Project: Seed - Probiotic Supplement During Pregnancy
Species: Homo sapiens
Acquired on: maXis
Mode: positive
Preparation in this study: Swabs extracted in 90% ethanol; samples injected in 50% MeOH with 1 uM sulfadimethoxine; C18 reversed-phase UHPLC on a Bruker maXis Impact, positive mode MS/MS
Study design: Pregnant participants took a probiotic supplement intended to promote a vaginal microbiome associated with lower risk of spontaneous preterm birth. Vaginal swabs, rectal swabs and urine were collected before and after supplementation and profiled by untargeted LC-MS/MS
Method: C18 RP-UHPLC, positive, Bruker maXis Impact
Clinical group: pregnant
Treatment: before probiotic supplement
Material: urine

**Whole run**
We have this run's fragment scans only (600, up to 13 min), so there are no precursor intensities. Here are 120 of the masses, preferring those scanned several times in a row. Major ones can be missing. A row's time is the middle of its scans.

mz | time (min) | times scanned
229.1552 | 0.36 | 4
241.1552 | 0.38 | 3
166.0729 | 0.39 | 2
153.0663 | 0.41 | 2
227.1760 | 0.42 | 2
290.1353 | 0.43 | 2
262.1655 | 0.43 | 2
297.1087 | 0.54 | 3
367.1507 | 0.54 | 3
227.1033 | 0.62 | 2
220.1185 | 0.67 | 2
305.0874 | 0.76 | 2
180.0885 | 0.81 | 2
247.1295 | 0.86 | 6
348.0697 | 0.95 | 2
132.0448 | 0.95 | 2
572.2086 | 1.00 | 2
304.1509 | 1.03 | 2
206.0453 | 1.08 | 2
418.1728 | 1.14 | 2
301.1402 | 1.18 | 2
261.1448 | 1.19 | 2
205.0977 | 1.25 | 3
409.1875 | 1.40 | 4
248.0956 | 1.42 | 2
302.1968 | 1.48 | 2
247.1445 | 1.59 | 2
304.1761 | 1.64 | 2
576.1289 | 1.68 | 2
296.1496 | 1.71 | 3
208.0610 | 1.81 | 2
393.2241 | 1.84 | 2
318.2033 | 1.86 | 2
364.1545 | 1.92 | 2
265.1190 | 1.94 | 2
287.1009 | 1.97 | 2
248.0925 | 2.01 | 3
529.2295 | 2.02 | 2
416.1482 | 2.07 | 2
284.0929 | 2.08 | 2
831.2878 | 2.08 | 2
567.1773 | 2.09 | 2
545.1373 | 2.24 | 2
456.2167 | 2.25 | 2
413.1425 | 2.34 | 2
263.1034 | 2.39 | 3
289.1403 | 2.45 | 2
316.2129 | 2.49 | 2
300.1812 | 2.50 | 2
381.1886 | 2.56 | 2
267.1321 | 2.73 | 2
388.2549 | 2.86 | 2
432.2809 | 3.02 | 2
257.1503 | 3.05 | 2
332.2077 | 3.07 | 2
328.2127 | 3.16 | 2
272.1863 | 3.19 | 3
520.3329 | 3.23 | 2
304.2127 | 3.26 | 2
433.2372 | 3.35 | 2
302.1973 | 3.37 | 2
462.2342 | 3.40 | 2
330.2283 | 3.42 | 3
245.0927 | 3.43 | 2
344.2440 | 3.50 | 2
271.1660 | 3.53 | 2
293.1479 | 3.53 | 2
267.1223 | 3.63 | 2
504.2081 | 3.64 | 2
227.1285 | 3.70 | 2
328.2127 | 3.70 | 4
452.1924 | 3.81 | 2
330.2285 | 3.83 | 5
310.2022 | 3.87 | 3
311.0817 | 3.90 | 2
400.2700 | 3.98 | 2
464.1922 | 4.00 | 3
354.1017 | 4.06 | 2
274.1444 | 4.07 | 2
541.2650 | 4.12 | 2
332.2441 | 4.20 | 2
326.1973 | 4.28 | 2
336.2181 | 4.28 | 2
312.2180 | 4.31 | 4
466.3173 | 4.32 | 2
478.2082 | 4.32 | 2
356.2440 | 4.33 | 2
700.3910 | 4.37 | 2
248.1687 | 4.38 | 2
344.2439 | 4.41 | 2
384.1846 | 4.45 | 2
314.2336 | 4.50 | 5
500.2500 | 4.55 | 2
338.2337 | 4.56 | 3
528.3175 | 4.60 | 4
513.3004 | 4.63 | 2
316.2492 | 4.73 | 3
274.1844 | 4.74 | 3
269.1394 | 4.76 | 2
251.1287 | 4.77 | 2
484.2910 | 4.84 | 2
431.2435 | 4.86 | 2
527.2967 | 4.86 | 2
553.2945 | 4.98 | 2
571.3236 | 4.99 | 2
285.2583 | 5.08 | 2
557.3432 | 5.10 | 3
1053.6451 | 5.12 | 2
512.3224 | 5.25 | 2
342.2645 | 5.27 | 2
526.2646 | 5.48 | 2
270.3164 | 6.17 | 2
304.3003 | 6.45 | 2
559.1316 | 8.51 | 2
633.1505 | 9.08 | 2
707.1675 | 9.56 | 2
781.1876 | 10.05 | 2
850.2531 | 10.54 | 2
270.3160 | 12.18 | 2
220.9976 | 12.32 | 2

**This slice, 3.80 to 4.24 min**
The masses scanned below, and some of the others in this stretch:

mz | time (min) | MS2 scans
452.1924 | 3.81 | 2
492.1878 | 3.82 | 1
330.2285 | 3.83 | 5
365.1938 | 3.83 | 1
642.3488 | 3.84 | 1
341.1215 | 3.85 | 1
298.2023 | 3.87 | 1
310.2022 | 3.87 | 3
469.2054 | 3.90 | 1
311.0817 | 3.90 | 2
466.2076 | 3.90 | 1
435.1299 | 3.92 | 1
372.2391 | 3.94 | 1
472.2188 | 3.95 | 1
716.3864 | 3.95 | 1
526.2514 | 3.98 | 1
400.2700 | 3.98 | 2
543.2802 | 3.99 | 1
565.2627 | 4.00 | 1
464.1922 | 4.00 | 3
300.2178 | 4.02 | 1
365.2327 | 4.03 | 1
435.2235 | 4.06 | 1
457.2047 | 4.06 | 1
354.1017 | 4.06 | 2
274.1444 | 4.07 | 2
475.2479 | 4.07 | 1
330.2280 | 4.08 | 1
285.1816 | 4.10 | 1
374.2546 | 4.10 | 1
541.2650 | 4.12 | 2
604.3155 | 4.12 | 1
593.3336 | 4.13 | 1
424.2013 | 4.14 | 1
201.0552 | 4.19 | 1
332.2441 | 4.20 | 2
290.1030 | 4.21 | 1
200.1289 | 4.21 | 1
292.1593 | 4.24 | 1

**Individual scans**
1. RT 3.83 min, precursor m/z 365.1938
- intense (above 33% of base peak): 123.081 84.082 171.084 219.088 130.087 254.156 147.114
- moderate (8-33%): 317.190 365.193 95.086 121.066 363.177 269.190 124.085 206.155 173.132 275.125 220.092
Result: Ion C16H33N2O3S2+, likely [M+H]+ of C16H32N2O3S2; structure open.
Fragment ions:
- 365.193: C16H33N2O3S2+ precursor
- 317.190: C15H29N2O3S+ (CH4S lost)
- 275.125: C12H23N2OS2+ (C4H10O2 lost)
- 219.088: C10H19OS2+
- 206.155: C13H20NO+
- 173.132: C13H17+
- 171.084: C9H15OS+
- 147.114: C6H15N2O2+
- 130.087: C6H12NO2+
- 123.081: C8H11O+
- 121.066: C8H9O+
- 95.086: C7H11+
- 84.082: C5H10N+
Ranked candidates for C16H32N2O3S2 [M+H]+:
- CSCCC(CCCCC(=O)NCCCCC(N)C(=O)O)SC (in silico), p=18%
- something else, p=82%

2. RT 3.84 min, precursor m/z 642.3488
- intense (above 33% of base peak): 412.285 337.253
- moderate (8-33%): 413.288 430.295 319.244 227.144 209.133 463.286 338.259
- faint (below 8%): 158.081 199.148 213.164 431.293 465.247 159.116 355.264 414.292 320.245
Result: [M+H]+ of C32H51NO12; a weak lead is CC(CCC(=O)NCC(=O)O)C1CCC2C3C(O)CC4CC(OC5OC(C(=O)O)C(O)C(O)C5O)CCC4(C)C3CC(O)C12C or something close to it.
Fragment ions:
- 463.286: C30H39O4+
- 430.295: C26H40NO4+
- 412.285: C26H38NO3+
- 355.264: C24H35O2+
- 337.253: C24H33O+
- 319.244: C24H31+
- 227.144: C16H19O+
- 213.164: C16H21+
- 209.133: C16H17+
- 199.148: C15H19+
- 158.081: C7H12NO3+
Ranked candidates for C32H51NO12 [M+H]+:
- CC(CCC(=O)NCC(=O)O)C1CCC2C3C(O)CC4CC(OC5OC(C(=O)O)C(O)C(O)C5O)CCC4(C)C3CC(O)C12C, p=18%
- CC(CCC(=O)NCC(=O)O)C1CCC2C3CCC4CC(OC5OC(C(=O)O)C(O)C(O)C5O)CC(O)C4(C)C3CC(O)C12C, p=4%
- CC(CCC(=O)NCC(=O)O)C1CCC2C3C(O)CC4CC(O)CCC4(C)C3CC(OC3OC(C(=O)O)C(O)C(O)C3O)C12C (in silico), p=3%
- something else, p=75%

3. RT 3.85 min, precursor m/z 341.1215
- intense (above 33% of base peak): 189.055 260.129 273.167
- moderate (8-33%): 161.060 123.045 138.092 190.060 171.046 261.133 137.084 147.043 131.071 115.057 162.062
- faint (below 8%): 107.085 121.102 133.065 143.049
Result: By mass alone: 138.092 C8H12NO+, 131.071 C6H11O3+, 123.045 C7H7O2+, 107.085 C8H11+. No confident formula. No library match.

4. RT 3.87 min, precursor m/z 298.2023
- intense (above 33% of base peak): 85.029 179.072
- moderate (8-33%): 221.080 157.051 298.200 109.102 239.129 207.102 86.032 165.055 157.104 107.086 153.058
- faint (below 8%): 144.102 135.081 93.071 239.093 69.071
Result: [M+H]+ of CAR 9:2, C16H27NO4 (rule-based lipid annotation).
Fragment ions:
- 298.200: C16H28NO4+ precursor
- 239.129: C13H19O4+ (C3H9N lost)
- 157.051: C7H9O4+
- 144.102: C7H14NO2+
- 135.081: C9H11O+
- 109.102: C8H13+
- 107.086: C8H11+
- 93.071: C7H9+
- 85.029: C4H5O2+

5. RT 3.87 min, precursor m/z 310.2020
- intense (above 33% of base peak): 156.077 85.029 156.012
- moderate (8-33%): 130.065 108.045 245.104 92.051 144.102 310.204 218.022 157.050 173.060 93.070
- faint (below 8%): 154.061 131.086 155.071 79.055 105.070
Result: The ion is C17H28NO4+. A better scan would help confirm this.

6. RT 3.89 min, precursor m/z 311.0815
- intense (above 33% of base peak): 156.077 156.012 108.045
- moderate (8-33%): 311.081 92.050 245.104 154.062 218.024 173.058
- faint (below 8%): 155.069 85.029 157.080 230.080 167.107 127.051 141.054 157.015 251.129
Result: [M+H]+ of C12H14N4O4S, probably Sulfadimethoxine, COc1cc(NS(=O)(=O)c2ccc(N)cc2)nc(OC)n1.
Fragment ions:
- 311.081: C12H15N4O4S+ precursor
- 245.104: C12H13N4O2+ (H2O2S lost)
- 218.024: C6H8N3O4S+ (C6H7N lost)
- 167.107: C10H15O2+
- 156.077: C6H10N3O2+
- 156.012: C6H6NO2S+
- 154.062: C6H8N3O2+
- 108.045: C6H6NO+
- 92.050: C6H6N+
- 85.029: C4H5O2+
Ranked candidates for C12H14N4O4S [M+H]+:
- Sulfadimethoxine, COc1cc(NS(=O)(=O)c2ccc(N)cc2)nc(OC)n1, p=79%
- sulphamoprine, COc1cc(OC)nc(NS(=O)(=O)c2ccc(N)cc2)n1, p=9%
- Sulfadoxine, COc1ncnc(NS(=O)(=O)c2ccc(N)cc2)c1OC, p=5%
- something else, p=7%

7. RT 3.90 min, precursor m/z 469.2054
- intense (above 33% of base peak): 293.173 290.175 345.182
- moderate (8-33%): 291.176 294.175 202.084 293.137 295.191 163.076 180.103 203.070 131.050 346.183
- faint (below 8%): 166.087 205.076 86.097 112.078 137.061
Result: Ion formula probably C21H34NaO10+. Another ion of the same compound would help confirm this.

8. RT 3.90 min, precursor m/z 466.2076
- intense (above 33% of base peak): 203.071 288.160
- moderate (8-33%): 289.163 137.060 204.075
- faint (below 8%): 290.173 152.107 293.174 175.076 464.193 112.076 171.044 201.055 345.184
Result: Ion C23H32NO9+, likely [M+H]+ of C23H31NO9; structure open. A better scan would help confirm this.
Fragment ions:
- 288.160: C17H22NO3+
- 203.071: C12H11O3+
- 175.076: C11H11O2+
- 152.107: C9H14NO+
- 137.060: C8H9O2+
Ranked candidates for C23H31NO9 [M+H]+:
- COc1cc(CCC=CC(=O)N2CCCCC2)ccc1OC1OC(C(=O)O)C(O)C(O)C1O (in silico), p=15%
- something else, p=85%

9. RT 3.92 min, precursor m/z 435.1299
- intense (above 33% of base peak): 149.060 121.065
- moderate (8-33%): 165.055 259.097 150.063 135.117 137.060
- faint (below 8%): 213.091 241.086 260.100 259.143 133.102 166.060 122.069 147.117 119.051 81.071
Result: Ion C21H23O10+, likely [M+H]+ of C21H22O10; structure open.
Fragment ions:
- 259.097: C15H15O4+
- 241.086: C15H13O3+
- 213.091: C14H13O2+
- 165.055: C9H9O3+
- 149.060: C9H9O2+
- 137.060: C8H9O2+
- 135.117: C10H15+
- 133.102: C10H13+
- 121.065: C8H9O+
Ranked candidates for C21H22O10 [M+H]+:
- CC(C(=O)c1ccc(OC2OC(C(=O)O)C(O)C(O)C2O)cc1O)c1ccc(O)cc1, p=33%
- something else, p=67%

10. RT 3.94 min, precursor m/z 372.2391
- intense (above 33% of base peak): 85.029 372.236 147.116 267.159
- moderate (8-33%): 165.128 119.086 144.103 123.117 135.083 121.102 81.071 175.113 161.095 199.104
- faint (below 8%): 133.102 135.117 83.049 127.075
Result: Lipid: CAR 12:2;O2 (C19H33NO6, [M+H]+). Only the carbons, unsaturation and extra oxygens of the chain are known.
Fragment ions:
- 372.236: C19H34NO6+ precursor
- 267.159: C15H23O4+
- 175.113: C12H15O+
- 165.128: C11H17O+
- 147.116: C11H15+
- 144.103: C7H14NO2+
- 135.117: C10H15+
- 133.102: C10H13+
- 127.075: C7H11O2+
- 123.117: C9H15+
- 121.102: C9H13+
- 119.086: C9H11+
- 85.029: C4H5O2+
- 83.049: C5H7O+
- 81.071: C6H9+

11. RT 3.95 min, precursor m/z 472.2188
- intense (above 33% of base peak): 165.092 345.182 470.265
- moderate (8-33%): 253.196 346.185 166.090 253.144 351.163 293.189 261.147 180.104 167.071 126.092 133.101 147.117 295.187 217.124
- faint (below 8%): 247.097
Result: Ion formula probably C22H34NO10+.

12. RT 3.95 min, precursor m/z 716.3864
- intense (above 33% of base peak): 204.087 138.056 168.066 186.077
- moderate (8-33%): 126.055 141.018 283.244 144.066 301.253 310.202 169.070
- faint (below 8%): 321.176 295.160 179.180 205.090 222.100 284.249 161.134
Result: Ion formula probably C35H58NO14+.
Fragment ions:
- 310.202: C17H28NO4+
- 301.253: C21H33O+
- 283.244: C21H31+
- 204.087: C8H14NO5+
- 186.077: C8H12NO4+
- 179.180: C13H23+
- 168.066: C8H10NO3+
- 144.066: C6H10NO3+
- 138.056: C7H8NO2+
- 126.055: C6H8NO2+

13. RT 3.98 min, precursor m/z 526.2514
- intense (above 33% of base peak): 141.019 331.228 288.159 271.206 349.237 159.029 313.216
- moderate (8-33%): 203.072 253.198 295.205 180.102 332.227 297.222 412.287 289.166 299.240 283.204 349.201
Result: Ion formula probably C22H40NO13+.
Fragment ions:
- 349.237: C21H33O4+
- 331.228: C21H31O3+
- 313.216: C21H29O2+
- 297.222: C21H29O+
- 288.159: C17H22NO3+
- 271.206: C19H27O+
- 203.072: C12H11O3+
- 180.102: C10H14NO2+
- 159.029: C6H7O5+
- 141.019: C6H5O4+

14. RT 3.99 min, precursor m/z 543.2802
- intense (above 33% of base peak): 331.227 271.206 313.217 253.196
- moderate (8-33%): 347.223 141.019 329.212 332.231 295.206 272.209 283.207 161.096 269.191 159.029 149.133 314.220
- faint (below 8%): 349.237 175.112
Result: Ion C27H43O11+, likely [M+H]+ of C27H42O11; structure open.
Fragment ions:
- 347.223: C21H31O4+
- 331.227: C21H31O3+
- 329.212: C21H29O3+
- 313.217: C21H29O2+
- 295.206: C21H27O+
- 283.207: C20H27O+
- 271.206: C19H27O+
- 269.191: C19H25O+
- 253.196: C19H25+
- 175.112: C12H15O+
- 161.096: C11H13O+
- 159.029: C6H7O5+
- 149.133: C11H17+
- 141.019: C6H5O4+
Ranked candidates for C27H42O11 [M+H]+:
- CC12CCC(OC3OC(C(=O)O)C(O)C(O)C3O)CC1CCC1C2C(=O)CC2(C)C1CCC2(O)C(O)CO, p=23%
- Cortolone-3-glucuronide, CC12CC(OC3OC(C(=O)O)C(O)C(O)C3O)CCC1CCC1C2C(=O)CC2(C)C1CCC2(O)C(O)CO, p=13%
- CC12CCC(O)CC1CCC1C2C(O)CC2(C)C1CCC2(O)C(=O)COC1OC(C(=O)O)C(O)C(O)C1O, p=5%
- something else, p=59%

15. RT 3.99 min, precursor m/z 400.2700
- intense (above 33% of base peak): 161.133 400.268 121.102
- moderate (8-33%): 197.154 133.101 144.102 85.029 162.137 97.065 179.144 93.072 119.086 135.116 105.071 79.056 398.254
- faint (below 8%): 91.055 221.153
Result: Tentative formulas, best first: C21H38NO6+, score 0.55. Under C21H38NO6+: fragments: 197.154 C12H21O2+, 179.144 C12H19O+, 161.133 C12H17+, 135.116 C10H15+, 133.101 C10H13+, 121.102 C9H13+, 119.086 C9H11+, 105.071 C8H9+, 97.065 C6H9O+, 91.055 C7H7+, 85.029 C4H5O2+. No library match.

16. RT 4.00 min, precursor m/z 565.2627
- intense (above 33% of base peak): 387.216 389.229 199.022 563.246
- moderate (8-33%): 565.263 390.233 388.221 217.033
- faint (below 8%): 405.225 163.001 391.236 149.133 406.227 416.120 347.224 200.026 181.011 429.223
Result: Comes out with scan 14, and together they fit one molecule, C27H42O11, as [M+H]+ there and [M+Na]+ here. So this ion is probably C27H42NaO11+.

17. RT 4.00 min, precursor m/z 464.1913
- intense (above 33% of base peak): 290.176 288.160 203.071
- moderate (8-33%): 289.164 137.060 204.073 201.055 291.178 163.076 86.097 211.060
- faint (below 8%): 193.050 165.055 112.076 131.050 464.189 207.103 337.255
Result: Ion C23H30NO9+, likely [M+H]+ of C23H29NO9; structure open.
Fragment ions:
- 464.189: C23H30NO9+ precursor
- 290.176: C17H24NO3+
- 288.160: C17H22NO3+
- 211.060: C10H11O5+
- 207.103: C12H15O3+
- 203.071: C12H11O3+
- 201.055: C12H9O3+
- 193.050: C10H9O4+
- 165.055: C9H9O3+
- 163.076: C10H11O2+
- 137.060: C8H9O2+
- 131.050: C9H7O+
- 112.076: C6H10NO+
- 86.097: C5H12N+
Ranked candidates for C23H29NO9 [M+H]+:
- COc1cc(C=CC=CC(=O)N2CCCCC2)ccc1OC1OC(C(=O)O)C(O)C(O)C1O (in silico), p=20%
- something else, p=80%

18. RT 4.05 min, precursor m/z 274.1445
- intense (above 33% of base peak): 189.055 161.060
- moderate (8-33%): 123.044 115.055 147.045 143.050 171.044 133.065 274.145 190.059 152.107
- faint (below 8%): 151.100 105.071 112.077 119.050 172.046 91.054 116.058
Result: The ion is C16H20NO3+.
Fragment ions:
- 274.145: C16H20NO3+ precursor
- 189.055: C11H9O3+ (C5H11N lost)
- 171.044: C11H7O2+
- 161.060: C10H9O2+
- 152.107: C9H14NO+
- 147.045: C9H7O2+
- 143.050: C10H7O+
- 133.065: C9H9O+
- 123.044: C7H7O2+
- 115.055: C9H7+
- 112.077: C6H10NO+
- 105.071: C8H9+

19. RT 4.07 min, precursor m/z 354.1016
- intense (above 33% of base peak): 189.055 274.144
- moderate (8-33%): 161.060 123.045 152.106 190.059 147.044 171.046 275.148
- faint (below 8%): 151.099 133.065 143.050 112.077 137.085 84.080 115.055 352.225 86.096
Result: Ion C16H20NO6S+, likely [M+H]+ of C16H19NO6S; structure open.
Fragment ions:
- 274.144: C16H20NO3+ (SO3 lost)
- 189.055: C11H9O3+
- 171.046: C11H7O2+
- 161.060: C10H9O2+
- 147.044: C9H7O2+
- 143.050: C10H7O+
- 133.065: C9H9O+
- 123.045: C7H7O2+
- 112.077: C6H10NO+
- 84.080: C5H10N+
Ranked candidates for C16H19NO6S [M+H]+:
- O=C(C=CC=Cc1ccc(O)c(OS(=O)(=O)O)c1)N1CCCCC1 (in silico), p=8%
- O=C(C=CC=Cc1ccc(OS(=O)(=O)O)c(O)c1)N1CCCCC1 (in silico), p=7%
- something else, p=85%

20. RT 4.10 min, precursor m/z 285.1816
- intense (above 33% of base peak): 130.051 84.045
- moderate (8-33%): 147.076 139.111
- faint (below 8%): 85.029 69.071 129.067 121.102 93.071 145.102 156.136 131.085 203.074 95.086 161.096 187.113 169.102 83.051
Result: Ion C14H25N2O4+, likely [M+H]+ of C14H24N2O4; structure open. Class: Carboxylic acids and derivatives.
Fragment ions:
- 169.102: C13H13+
- 161.096: C11H13O+
- 147.076: C5H11N2O3+
- 145.102: C11H13+
- 139.111: C9H15O+
- 130.051: C5H8NO3+
- 121.102: C9H13+
- 95.086: C7H11+
- 93.071: C7H9+
- 85.029: C4H5O2+
- 84.045: C4H6NO+
- 69.071: C5H9+

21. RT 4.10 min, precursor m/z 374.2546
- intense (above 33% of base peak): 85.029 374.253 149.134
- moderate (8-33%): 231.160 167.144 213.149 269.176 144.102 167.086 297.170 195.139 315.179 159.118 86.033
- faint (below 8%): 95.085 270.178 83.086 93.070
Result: [M+H]+ of CAR 12:1;O2, C19H35NO6 (rule-based lipid annotation). Only the carbons, unsaturation and extra oxygens of the chain are known.
Fragment ions:
- 374.253: C19H36NO6+ precursor
- 297.170: C16H25O5+
- 269.176: C15H25O4+
- 231.160: C12H23O4+
- 213.149: C12H21O3+
- 195.139: C12H19O2+
- 167.144: C11H19O+
- 167.086: C13H11+
- 159.118: C12H15+
- 149.134: C11H17+
- 144.102: C7H14NO2+
- 93.070: C7H9+
- 85.029: C4H5O2+
- 83.086: C6H11+

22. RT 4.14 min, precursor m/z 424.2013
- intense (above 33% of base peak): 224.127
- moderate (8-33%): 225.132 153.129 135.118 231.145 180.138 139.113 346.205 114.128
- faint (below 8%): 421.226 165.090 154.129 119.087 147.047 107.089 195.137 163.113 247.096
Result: By mass alone: 153.129 C10H17O+, 139.113 C9H15O+, 135.118 C10H15+, 114.128 C7H16N+. No confident formula. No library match.

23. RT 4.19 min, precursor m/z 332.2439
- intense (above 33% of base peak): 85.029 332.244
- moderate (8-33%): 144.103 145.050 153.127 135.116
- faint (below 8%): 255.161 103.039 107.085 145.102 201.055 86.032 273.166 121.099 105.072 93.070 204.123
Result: Level 3: CAR 10:0;O | C17H33NO5 | [M+H]+. Only the carbons, unsaturation and extra oxygens of the chain are known.
Fragment ions:
- 332.244: C17H34NO5+ precursor
- 153.127: C10H17O+
- 145.050: C6H9O4+
- 144.103: C7H14NO2+
- 135.116: C10H15+
- 107.085: C8H11+
- 103.039: C4H7O3+
- 85.029: C4H5O2+

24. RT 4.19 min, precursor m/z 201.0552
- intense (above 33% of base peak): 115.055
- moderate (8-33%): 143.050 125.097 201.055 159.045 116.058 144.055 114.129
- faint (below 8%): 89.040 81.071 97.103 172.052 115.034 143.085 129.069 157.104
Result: Ion formula probably C12H9O3+. The call may need more than this one scan.
Fragment ions:
- 201.055: C12H9O3+ precursor
- 159.045: C10H7O2+ (C2H2O lost)
- 143.050: C10H7O+ (C2H2O2 lost)
- 129.069: C10H9+ (C2O3 lost)
- 115.055: C9H7+ (C3H2O3 lost)

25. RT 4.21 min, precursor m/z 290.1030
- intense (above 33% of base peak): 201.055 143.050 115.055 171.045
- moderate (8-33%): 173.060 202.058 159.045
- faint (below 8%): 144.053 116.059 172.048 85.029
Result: The ion is C15H16NO5+.
Fragment ions:
- 201.055: C12H9O3+ (C3H7NO2 lost)
- 173.060: C11H9O2+
- 171.045: C11H7O2+
- 159.045: C10H7O2+
- 143.050: C10H7O+
- 115.055: C9H7+

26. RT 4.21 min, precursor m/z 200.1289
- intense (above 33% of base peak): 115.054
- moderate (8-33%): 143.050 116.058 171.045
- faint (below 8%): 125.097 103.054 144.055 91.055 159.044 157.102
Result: Ion formula probably C10H18NO3+.
Fragment ions:
- 115.054: C9H7+

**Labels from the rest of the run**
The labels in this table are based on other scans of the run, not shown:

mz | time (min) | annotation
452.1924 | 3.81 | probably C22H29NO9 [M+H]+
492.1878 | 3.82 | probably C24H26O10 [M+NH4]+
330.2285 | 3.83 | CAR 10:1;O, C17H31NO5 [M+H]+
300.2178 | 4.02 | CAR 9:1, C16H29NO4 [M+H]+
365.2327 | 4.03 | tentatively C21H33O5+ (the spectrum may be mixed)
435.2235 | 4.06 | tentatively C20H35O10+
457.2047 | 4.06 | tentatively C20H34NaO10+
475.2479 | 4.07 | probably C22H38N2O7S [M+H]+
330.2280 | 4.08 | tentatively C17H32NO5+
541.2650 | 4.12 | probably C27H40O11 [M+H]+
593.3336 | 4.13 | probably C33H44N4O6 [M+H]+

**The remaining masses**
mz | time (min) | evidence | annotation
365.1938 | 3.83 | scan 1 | probably C16H32N2O3S2 [M+H]+
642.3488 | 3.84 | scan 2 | tentatively CC(CCC(=O)NCC(=O)O)C1CCC2C3C(O)CC4CC(OC5OC(C(=O)O)C(O)C(O)C5O)CCC4(C)C3CC(O)C12C or an isomer, C32H51NO12 [M+H]+
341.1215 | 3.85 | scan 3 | not assigned
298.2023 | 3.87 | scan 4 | CAR 9:2, C16H27NO4 [M+H]+
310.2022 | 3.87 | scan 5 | probably C17H28NO4+
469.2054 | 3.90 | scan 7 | tentatively C21H34NaO10+
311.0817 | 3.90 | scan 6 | likely Sulfadimethoxine, C12H14N4O4S [M+H]+, often an added standard
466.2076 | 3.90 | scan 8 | probably C23H31NO9 [M+H]+
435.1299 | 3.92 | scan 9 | probably C21H22O10 [M+H]+
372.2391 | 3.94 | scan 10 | CAR 12:2;O2, C19H33NO6 [M+H]+
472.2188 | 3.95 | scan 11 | tentatively C22H34NO10+
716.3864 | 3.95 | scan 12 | tentatively C35H58NO14+
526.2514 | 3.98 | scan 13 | tentatively C22H40NO13+
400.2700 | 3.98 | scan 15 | not assigned
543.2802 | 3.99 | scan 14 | probably C27H42O11 [M+H]+
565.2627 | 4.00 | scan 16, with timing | probably [M+Na]+ of the molecule that gives 543.2802 (C27H42O11)
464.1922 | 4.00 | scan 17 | probably C23H29NO9 [M+H]+
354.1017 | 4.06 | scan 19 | probably C16H19NO6S [M+H]+
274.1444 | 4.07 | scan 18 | C16H20NO3+
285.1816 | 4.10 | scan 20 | probably C14H24N2O4 [M+H]+
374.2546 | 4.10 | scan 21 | CAR 12:1;O2, C19H35NO6 [M+H]+
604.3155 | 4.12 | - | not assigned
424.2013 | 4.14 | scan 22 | not assigned
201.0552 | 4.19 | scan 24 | tentatively C12H9O3+
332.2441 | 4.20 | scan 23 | CAR 10:0;O, C17H33NO5 [M+H]+
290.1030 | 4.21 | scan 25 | C15H16NO5+
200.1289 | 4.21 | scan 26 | tentatively C10H18NO3+
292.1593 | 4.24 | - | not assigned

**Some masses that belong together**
- At 3.99 min, 2 masses probably come from one molecule, C27H42O11: 543.2802 [M+H]+ and 565.2627 [M+Na]+.